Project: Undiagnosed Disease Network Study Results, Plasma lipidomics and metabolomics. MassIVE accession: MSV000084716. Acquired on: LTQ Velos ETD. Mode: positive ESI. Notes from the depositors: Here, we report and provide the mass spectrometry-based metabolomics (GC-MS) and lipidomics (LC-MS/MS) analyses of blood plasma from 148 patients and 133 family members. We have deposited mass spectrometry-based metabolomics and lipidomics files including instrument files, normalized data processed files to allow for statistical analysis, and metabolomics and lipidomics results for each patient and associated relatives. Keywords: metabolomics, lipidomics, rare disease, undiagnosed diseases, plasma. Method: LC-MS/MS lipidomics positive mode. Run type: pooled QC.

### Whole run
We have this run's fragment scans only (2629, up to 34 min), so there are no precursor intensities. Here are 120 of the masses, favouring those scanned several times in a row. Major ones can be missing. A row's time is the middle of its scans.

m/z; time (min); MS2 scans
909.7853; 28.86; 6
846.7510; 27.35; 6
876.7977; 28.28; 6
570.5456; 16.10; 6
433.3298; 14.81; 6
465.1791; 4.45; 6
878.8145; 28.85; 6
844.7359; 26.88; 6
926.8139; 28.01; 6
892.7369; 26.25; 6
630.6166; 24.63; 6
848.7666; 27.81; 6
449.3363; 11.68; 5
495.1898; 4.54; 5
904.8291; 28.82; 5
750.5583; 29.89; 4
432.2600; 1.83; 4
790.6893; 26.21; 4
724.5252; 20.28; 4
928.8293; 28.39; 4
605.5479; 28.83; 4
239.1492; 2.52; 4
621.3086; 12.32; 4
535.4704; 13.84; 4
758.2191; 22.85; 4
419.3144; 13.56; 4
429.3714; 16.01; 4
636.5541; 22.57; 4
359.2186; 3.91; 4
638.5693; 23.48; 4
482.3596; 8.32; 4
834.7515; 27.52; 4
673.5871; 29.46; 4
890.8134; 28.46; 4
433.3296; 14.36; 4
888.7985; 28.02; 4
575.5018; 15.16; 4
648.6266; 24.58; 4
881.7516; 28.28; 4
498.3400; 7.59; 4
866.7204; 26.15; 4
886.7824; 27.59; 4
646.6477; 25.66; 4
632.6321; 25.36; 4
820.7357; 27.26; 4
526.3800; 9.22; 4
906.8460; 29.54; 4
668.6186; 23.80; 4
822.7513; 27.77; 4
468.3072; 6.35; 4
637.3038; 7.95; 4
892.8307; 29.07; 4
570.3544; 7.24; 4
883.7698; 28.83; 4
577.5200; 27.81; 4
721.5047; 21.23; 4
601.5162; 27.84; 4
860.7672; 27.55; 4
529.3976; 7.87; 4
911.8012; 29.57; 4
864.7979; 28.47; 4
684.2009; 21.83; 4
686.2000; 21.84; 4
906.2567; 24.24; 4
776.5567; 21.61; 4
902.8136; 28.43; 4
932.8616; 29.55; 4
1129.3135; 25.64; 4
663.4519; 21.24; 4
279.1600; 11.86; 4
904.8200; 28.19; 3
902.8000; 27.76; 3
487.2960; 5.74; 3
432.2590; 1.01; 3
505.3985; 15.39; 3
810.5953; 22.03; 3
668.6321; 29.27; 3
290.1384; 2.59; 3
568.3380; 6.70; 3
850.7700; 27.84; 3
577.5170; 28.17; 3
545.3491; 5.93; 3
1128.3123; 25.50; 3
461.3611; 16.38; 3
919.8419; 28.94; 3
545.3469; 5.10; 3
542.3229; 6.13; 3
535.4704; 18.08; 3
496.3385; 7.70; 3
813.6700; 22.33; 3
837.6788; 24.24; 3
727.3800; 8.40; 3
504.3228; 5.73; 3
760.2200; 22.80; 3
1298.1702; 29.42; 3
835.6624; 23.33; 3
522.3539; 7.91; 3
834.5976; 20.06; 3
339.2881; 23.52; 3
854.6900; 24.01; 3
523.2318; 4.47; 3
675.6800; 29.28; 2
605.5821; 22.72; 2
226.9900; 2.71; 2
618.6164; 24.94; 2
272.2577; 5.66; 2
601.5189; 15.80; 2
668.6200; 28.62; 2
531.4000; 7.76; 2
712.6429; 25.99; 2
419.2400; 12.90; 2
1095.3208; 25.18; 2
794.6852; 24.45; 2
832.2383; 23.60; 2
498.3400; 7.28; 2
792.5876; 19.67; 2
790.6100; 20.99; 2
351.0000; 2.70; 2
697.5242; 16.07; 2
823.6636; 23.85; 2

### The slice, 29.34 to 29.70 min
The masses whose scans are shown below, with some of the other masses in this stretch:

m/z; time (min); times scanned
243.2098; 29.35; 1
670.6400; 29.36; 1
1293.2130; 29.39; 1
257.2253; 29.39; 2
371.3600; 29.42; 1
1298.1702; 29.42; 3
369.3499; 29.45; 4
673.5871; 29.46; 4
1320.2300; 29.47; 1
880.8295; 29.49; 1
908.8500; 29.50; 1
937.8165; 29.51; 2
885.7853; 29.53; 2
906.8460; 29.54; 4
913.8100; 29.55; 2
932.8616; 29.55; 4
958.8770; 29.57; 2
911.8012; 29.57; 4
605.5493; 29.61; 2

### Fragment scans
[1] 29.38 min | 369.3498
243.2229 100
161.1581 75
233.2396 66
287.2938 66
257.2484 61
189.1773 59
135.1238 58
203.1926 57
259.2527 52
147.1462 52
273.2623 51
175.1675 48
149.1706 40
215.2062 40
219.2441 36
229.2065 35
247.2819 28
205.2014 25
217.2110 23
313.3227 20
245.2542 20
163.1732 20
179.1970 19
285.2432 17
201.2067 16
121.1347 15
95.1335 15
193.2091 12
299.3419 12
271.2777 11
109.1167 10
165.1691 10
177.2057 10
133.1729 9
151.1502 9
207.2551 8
Tentative composition C27H45+. A better scan would help confirm this. Much of the strong signal is not assigned to this ion.

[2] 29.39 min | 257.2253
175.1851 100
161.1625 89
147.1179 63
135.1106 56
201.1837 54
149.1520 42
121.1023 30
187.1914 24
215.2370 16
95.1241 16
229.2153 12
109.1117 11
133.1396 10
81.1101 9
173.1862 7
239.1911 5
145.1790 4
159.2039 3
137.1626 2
Composition C19H29+; not identified further. A better scan would help confirm this. Much of the strong signal is not assigned to this ion.

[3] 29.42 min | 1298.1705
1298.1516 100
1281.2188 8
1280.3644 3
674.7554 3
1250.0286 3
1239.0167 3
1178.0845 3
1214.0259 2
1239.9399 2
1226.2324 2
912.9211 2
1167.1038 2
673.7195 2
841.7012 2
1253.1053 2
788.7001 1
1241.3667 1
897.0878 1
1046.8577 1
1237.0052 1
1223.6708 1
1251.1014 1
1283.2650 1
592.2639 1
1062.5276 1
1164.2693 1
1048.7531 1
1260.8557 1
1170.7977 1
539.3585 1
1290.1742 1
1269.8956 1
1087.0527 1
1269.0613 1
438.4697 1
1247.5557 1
Composition C90H153O4+; not identified further. This ion alone may not settle the call.

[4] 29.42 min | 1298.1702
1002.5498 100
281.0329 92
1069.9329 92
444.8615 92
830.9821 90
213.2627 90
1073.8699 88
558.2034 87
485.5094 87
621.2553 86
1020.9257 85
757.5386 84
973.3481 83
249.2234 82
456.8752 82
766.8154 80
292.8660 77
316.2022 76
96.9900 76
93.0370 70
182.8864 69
Composition C90H153O4+; not identified further. This ion alone may not settle the call.

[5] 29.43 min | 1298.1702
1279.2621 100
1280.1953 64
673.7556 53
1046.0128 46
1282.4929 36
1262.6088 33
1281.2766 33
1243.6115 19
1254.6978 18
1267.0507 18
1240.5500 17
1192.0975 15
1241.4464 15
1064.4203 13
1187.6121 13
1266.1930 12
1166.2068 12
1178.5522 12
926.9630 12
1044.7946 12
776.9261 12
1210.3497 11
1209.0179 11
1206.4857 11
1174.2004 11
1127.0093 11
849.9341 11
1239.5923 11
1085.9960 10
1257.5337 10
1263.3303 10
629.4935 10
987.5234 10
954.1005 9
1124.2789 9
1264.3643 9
Composition C90H153O4+; not identified further. This ion alone may not settle the call.

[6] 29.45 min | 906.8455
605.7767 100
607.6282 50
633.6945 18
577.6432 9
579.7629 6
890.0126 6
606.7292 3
Composition C57H112NO6+; not identified further. A better scan would help confirm this.

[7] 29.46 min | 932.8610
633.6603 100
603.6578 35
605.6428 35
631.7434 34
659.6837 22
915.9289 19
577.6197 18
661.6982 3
Tentative composition C59H114NO6+. A better scan would help confirm this.

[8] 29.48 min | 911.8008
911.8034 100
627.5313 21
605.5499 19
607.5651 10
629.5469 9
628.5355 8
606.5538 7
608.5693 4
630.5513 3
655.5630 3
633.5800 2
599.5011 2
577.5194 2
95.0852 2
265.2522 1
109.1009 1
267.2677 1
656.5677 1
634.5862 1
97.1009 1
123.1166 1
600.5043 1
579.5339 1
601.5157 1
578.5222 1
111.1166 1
Ion C57H108NaO6+, likely [M+Na]+ of C57H108O6; structure open. Estimated probability 0.87. Class: Glycerolipids.
Annotated peaks:
95.0852: C7H11+
97.1009: C7H13+
109.1009: C8H13+
265.2522: C18H33O+
267.2677: C18H35O+
577.5194: C37H69O4+
599.5011: C37H68NaO4+
605.5499: C39H73O4+
607.5651: C39H75O4+
627.5313: C39H72NaO4+
655.5630: C41H76NaO4+
911.8034: C57H108NaO6+ (precursor)

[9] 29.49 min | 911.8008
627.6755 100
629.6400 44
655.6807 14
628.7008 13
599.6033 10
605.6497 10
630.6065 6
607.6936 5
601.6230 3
Ion C57H108NaO6+, likely [M+Na]+ of C57H108O6; structure open. Estimated probability 0.81. Class: Glycerolipids. A better scan would help confirm this.

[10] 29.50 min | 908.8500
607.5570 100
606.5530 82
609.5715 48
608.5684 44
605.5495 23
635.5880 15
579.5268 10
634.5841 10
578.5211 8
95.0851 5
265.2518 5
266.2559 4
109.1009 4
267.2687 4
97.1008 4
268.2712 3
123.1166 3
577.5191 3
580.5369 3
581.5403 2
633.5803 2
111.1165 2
Tentative composition C57H112NO6+. What was isolated is the M+2 isotope of that ion.

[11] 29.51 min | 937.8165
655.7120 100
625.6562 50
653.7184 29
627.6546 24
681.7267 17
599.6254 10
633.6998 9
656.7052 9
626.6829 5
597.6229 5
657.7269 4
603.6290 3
Ion C59H110NaO6+, likely [M+Na]+ of C59H110O6; structure open. A better scan would help confirm this. Estimated probability 0.87.
Annotated peaks:
655.7120: C47H91+
681.7267: C49H93+

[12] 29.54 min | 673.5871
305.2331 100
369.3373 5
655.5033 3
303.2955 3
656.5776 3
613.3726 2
Composition C45H78NaO2+; not identified further. A better scan would help confirm this. Much of the strong signal is not assigned to this ion.

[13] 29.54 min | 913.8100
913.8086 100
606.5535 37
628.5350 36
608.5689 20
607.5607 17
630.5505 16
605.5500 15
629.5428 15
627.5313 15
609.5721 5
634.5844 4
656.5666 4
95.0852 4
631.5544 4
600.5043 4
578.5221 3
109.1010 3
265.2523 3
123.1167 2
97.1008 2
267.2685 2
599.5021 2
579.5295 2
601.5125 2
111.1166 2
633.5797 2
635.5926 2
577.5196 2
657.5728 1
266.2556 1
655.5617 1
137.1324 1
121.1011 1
Tentative composition C57H108NaO6+. What was isolated is the M+2 isotope of that ion.

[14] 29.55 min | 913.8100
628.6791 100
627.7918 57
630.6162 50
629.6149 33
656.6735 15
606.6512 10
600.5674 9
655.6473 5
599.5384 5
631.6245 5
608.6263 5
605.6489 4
Tentative composition C57H108NaO6+. What was isolated is the M+2 isotope of that ion.

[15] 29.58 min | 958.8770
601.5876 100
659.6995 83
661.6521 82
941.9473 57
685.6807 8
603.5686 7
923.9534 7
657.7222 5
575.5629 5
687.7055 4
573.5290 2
Composition C61H116NO6+; not identified further.

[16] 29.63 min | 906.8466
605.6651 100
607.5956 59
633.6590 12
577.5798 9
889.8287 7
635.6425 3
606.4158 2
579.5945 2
Elutes with scan 8, and the two masses fit one molecule, C57H108O6, as [M+Na]+ there and [M+NH4]+ here. So this ion is probably C57H112NO6+.

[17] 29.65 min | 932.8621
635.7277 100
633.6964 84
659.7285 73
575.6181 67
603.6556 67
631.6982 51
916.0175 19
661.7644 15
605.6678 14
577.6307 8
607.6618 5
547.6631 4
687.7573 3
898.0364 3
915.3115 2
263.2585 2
Comes out with scan 11, and together they fit one molecule, C59H110O6, as [M+Na]+ there and [M+NH4]+ here. That would make the ion C59H114NO6+.

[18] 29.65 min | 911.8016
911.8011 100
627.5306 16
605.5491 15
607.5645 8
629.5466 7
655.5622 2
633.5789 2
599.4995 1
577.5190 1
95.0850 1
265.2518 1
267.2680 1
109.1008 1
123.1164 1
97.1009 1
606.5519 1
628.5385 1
Ion C57H108NaO6+, likely [M+Na]+ of C57H108O6; structure open. Estimated probability 0.87. Class: Glycerolipids.
Annotated peaks:
95.0850: C7H11+
97.1009: C7H13+
109.1008: C8H13+
123.1164: C9H15+
265.2518: C18H33O+
267.2680: C18H35O+
577.5190: C37H69O4+
599.4995: C37H68NaO4+
627.5306: C39H72NaO4+
655.5622: C41H76NaO4+
911.8011: C57H108NaO6+ (precursor)

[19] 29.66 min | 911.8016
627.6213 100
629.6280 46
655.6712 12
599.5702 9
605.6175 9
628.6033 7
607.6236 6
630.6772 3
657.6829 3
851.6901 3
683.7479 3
Composition C57H108NaO6+; not identified further. A better scan would help confirm this.

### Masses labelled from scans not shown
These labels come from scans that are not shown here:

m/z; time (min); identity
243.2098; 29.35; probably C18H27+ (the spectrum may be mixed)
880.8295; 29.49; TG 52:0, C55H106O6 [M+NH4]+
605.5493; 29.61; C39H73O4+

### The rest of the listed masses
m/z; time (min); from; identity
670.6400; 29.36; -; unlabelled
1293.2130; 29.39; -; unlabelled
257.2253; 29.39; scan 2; probably C19H29+ (the spectrum may be mixed)
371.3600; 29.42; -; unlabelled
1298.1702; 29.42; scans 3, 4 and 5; probably C90H153O4+
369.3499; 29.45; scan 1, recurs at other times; tentatively C27H45+ (the spectrum may be mixed) (perhaps background, or a peak's tail)
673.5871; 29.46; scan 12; probably C45H78NaO2+ (the spectrum may be mixed)
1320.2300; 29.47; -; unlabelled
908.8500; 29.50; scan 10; perhaps an isotope peak of C57H112NO6+
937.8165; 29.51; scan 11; probably C59H110O6 [M+Na]+
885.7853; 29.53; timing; probably [M+Na]+ of the molecule that gives 880.8295 (TG 52:0)
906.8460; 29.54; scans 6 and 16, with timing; probably [M+NH4]+ of the molecule that gives 911.8012 (C57H108O6)
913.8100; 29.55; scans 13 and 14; perhaps an isotope peak of C57H108NaO6+
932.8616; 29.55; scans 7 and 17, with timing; probably [M+NH4]+ of the molecule that gives 937.8165 (C59H110O6)
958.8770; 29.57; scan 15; probably C61H116NO6+
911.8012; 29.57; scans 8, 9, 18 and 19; probably C57H108O6 [M+Na]+

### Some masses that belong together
- At 29.49 min, 2 masses probably come from one molecule, TG 52:0 (C55H106O6): 880.8295 [M+NH4]+ and 885.7853 [M+Na]+.
- At 29.51 min, 2 masses probably come from one molecule, C59H110O6: 937.8165 [M+Na]+ and 932.8616 [M+NH4]+.
- At 29.57 min, 2 masses probably come from one molecule, C57H108O6: 911.8012 [M+Na]+ and 906.8460 [M+NH4]+.